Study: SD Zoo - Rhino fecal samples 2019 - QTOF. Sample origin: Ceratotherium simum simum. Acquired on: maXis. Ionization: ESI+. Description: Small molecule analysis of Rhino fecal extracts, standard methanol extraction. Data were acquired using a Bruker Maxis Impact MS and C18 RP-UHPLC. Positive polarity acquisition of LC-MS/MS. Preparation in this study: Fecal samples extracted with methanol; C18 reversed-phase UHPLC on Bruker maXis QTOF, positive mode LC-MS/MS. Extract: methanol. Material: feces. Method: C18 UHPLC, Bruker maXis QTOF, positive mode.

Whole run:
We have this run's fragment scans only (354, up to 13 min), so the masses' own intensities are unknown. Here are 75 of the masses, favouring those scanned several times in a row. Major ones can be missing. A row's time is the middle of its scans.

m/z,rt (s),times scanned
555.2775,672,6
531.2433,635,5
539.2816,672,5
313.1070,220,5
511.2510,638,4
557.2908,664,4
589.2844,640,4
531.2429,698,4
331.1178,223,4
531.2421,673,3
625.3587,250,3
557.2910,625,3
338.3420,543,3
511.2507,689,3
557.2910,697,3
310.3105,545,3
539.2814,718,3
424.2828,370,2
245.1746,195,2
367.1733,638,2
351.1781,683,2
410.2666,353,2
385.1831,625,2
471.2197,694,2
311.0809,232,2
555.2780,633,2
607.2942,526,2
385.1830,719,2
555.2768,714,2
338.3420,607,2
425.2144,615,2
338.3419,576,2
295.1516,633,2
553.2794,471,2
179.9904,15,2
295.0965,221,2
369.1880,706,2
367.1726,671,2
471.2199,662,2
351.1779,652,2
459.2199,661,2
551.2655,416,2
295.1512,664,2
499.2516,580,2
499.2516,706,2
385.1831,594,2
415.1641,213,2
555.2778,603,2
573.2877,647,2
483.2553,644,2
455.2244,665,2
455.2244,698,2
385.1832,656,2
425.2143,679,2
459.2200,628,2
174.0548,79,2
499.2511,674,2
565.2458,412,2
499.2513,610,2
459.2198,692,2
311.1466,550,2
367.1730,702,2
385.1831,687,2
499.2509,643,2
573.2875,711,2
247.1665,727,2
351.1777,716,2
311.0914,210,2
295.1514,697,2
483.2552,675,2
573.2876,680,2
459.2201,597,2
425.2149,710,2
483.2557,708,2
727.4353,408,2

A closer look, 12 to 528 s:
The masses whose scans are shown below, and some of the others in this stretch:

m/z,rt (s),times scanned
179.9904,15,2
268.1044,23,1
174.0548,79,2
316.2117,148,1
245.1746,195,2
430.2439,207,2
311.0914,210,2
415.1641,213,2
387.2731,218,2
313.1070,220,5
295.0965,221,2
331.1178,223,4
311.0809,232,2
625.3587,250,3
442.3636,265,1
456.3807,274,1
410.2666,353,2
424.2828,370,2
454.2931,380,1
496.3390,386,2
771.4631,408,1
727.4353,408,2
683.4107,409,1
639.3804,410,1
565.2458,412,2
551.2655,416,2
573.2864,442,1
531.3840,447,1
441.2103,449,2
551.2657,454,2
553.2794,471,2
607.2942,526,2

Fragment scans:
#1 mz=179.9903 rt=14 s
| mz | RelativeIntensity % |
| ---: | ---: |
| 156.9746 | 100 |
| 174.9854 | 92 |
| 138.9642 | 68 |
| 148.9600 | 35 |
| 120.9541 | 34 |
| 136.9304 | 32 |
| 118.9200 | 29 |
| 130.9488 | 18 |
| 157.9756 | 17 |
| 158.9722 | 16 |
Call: Reads as inorganic or metal-containing ion. Estimated probability 0.80.

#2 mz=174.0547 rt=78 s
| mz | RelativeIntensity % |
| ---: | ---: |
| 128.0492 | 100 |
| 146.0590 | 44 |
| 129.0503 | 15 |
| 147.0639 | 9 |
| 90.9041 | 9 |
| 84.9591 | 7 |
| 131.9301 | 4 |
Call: [M+H]+ of C10H7NO2; best candidate, uncertain: 2-quinolinecarboxylic acid, O=C(O)c1ccc2ccccc2n1. Estimated probability 0.64.
Chance of each structure for C10H7NO2 [M+H]+:
- 2-quinolinecarboxylic acid, O=C(O)c1ccc2ccccc2n1: 64%
- not listed: 36%

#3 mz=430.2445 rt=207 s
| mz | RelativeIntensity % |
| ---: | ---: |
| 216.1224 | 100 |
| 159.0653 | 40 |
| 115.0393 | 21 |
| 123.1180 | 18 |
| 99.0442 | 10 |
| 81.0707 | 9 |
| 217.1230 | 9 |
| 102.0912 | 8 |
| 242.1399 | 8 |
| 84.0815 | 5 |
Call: Peaks explained: 216.1224 C10H18NO4+, 159.0653 C7H11O4+. [M+H]+ of C21H35NO8, probably COC(=O)CCC(=O)OCCN1C(C)(C)CC(OC(=O)CCC(=O)OC)CC1(C)C. Estimated probability 0.78. Likely class: Carboxylic acids and derivatives.
Chance of each structure for C21H35NO8 [M+H]+:
- COC(=O)CCC(=O)OCCN1C(C)(C)CC(OC(=O)CCC(=O)OC)CC1(C)C: 78%
- not listed: 22%

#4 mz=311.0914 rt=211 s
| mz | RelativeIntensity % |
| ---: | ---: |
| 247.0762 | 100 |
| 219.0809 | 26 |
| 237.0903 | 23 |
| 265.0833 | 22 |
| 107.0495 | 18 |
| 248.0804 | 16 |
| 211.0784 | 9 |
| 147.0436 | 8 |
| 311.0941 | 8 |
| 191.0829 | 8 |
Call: Assigned product ions: 247.0762 C17H11O2+, 237.0903 C16H13O2+, 219.0809 C16H11O+, 107.0495 C7H7O+. Likely formula C18H14O5 ([M+H]+, ion C18H15O5+). Estimated probability 0.87.

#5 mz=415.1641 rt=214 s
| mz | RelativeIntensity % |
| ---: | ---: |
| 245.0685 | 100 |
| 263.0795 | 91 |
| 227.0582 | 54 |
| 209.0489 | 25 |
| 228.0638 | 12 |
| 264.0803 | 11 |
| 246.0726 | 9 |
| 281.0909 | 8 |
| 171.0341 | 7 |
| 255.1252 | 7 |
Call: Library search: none. Tentative formulas, best first: C17H27N4O6S+ 0.09.

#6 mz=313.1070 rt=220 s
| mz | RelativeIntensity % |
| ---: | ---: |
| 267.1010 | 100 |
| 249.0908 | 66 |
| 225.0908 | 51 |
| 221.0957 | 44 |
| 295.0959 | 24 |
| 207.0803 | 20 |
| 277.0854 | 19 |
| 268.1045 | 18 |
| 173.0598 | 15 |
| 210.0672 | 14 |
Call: Fragment formulas: 295.0959 C18H15O4+, 267.1010 C17H15O3+, 249.0908 C17H13O2+, 225.0908 C15H13O2+, 221.0957 C16H13O+, 207.0803 C15H11O+. Likely formula C18H16O5 ([M+H]+, ion C18H17O5+). Estimated probability 0.90.

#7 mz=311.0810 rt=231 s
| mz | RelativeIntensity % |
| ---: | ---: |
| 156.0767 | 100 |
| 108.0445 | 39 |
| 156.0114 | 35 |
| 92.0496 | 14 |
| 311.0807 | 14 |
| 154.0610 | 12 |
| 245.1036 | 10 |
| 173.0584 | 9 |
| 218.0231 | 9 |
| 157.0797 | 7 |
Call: Assigned product ions: 245.1036 C12H13N4O2+, 156.0767 C6H10N3O2+, 156.0114 C6H6NO2S+, 154.0610 C6H8N3O2+, 108.0445 C6H6NO+, 92.0496 C6H6N+. [M+H]+ of C12H14N4O4S, probably Sulfadimethoxine, COc1cc(NS(=O)(=O)c2ccc(N)cc2)nc(OC)n1. Estimated probability 0.79. Likely class: Benzene and substituted derivatives.
Chance of each structure for C12H14N4O4S [M+H]+:
- Sulfadimethoxine, COc1cc(NS(=O)(=O)c2ccc(N)cc2)nc(OC)n1: 79%
- sulphamoprine, COc1cc(OC)nc(NS(=O)(=O)c2ccc(N)cc2)n1: 9%
- Sulfadoxine, COc1ncnc(NS(=O)(=O)c2ccc(N)cc2)c1OC: 5%
- not listed: 7%

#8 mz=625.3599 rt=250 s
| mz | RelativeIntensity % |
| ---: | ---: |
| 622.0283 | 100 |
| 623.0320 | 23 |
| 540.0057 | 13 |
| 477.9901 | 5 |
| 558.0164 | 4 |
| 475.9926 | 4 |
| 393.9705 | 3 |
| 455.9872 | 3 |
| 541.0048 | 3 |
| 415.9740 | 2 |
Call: The ion is C34H49N4O7+. This scan alone may not settle the call. Some main peaks are unassigned, so the spectrum may be mixed.

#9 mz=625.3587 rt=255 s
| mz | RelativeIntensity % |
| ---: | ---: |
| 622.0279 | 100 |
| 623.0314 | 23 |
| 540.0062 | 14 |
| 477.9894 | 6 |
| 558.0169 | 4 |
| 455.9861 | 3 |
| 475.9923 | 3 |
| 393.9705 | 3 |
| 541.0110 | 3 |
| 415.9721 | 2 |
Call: The ion is C34H49N4O7+. This scan alone may not settle the call. Some main peaks are unassigned, so the spectrum may be mixed.

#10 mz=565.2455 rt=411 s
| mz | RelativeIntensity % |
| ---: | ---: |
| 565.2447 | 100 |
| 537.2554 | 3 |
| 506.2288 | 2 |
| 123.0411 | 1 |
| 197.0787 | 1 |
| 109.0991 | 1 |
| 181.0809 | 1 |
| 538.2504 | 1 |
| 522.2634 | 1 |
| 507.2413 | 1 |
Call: Best ion formula, uncertain: C33H33N4O5+. This scan alone may not settle the call. Estimated probability 0.72.
Chance of each structure for C33H32N4O5 [M+H]+:
- C=CC1=C(C)c2nc1cc1[nH]c(cc3nc(cc4[nH]c([o+]2)c(C=C)c4C)C(C)=C3CCC(=O)O)c(CCC(=O)[O-])c1C: 7%
- C=CC1=C(C)C2=NC1=Cc1[nH]c(c(CCC(=O)O)c1C)C=C1N=C(C=C3N=C(O2)C(C=C)=C3C)C(C)=C1CCC(=O)O: 4%
- not listed: 89%

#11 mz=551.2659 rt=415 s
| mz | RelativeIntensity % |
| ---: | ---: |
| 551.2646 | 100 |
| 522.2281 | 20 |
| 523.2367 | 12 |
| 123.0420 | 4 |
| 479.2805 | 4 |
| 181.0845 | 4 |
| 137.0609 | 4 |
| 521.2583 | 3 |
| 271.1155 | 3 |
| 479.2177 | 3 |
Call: Best ion formula, uncertain: C33H35N4O4+. Estimated probability 0.71. Likely class: Tetrapyrroles and derivatives. This scan alone may not settle the call.
Chance of each structure for C33H34N4O4 [M+H]+:
- CCCC1=C(C)c2cc3nc(cc4[nH]c(cc5[nH]c6c(c1n2)C(=O)OC(=O)c6c5C)C(CC)C4C)C(C(C)=O)=C3C: 12%
- CCC1=C(C)C2=NC1=CC1=NC3=C(C(=O)OC(=O)C3=C1C)C1=NC(=CC3=NC(=C2)C(CC)=C3C)C(C)C1CCCO (in silico): 3%
- not listed: 85%

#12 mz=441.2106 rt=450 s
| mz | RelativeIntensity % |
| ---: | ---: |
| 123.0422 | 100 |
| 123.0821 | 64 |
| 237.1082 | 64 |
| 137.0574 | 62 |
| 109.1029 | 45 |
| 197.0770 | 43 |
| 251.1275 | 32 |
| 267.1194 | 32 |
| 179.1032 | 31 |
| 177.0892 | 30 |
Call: Likely formula C20H34O9 ([M+Na]+, ion C20H34NaO9+). This scan alone may not settle the call. Estimated probability 0.80.

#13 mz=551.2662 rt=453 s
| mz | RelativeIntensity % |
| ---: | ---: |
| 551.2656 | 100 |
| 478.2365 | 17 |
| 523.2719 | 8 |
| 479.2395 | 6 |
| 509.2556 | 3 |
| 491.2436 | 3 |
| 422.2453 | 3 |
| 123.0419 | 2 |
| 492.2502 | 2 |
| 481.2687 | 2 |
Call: Best ion formula, uncertain: C33H35N4O4+. Estimated probability 0.79. Likely class: Tetrapyrroles and derivatives.
Chance of each structure for C33H34N4O4 [M+H]+:
- C=Cc1c(C)c2cc3nc(c(C)c4nc(cc5[nH]c(cc1[nH]2)c(C)c5CC)C(C)=C4C(=O)O)C(CCC(=O)O)=C3C: 14%
- not listed: 86%

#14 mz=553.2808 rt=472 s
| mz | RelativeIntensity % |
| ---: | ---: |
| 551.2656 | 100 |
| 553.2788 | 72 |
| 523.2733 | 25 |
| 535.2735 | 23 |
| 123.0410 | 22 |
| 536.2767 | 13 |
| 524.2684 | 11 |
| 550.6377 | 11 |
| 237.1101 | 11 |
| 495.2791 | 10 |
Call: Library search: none. No confident formula.

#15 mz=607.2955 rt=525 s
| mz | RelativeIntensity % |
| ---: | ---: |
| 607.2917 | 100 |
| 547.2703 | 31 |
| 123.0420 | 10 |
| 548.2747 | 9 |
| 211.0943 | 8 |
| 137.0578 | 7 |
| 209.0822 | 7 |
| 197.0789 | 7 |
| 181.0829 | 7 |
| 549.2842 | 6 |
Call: Best ion formula, uncertain: C36H39N4O5+. This scan alone may not settle the call. Estimated probability 0.76.

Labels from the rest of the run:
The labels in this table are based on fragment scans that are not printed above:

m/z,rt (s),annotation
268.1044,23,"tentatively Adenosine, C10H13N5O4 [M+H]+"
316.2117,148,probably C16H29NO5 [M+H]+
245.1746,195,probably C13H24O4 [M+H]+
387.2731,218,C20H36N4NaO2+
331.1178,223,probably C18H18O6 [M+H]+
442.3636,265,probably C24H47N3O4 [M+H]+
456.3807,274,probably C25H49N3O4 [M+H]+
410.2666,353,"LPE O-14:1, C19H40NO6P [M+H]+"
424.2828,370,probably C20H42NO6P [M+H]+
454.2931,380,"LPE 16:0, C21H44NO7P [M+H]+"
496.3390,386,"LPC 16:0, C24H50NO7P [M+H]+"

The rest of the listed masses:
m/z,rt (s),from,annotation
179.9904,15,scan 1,probably an inorganic or metal-containing ion
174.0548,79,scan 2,"tentatively 2-quinolinecarboxylic acid, C10H7NO2 [M+H]+"
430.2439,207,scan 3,"likely COC(=O)CCC(=O)OCCN1C(C)(C)CC(OC(=O)CCC(=O)OC)CC1(C)C, C21H35NO8 [M+H]+, usually a lab contaminant"
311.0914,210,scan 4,probably C18H14O5 [M+H]+
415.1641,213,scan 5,no label
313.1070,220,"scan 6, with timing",probably [M+H-H2O]+ of the molecule that gives 331.1178 (C18H18O6)
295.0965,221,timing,probably [M+H-2H2O]+ of the molecule that gives 331.1178 (C18H18O6)
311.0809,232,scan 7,"likely Sulfadimethoxine, C12H14N4O4S [M+H]+, often an added standard"
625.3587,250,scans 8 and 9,probably C34H49N4O7+ (the spectrum may be mixed)
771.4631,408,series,"probably an ethoxylated polymer, in a series 44.026 Da apart in neutral mass"
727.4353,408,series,"probably an ethoxylated polymer, in a series 44.026 Da apart in neutral mass"
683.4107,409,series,"probably an ethoxylated polymer, in a series 44.026 Da apart in neutral mass"
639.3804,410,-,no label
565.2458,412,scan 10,tentatively C33H33N4O5+
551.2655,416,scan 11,tentatively C33H35N4O4+
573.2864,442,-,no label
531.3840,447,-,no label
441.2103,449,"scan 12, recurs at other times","probably C20H34O9 [M+Na]+ (perhaps background, or a peak's tail)"
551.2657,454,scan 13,tentatively C33H35N4O4+
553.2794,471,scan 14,no label
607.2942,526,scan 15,tentatively C36H39N4O5+

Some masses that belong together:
- At 223 s, 3 masses probably come from one molecule, C18H18O6: 331.1178 [M+H]+, 313.1070 [M+H-H2O]+ and 295.0965 [M+H-2H2O]+.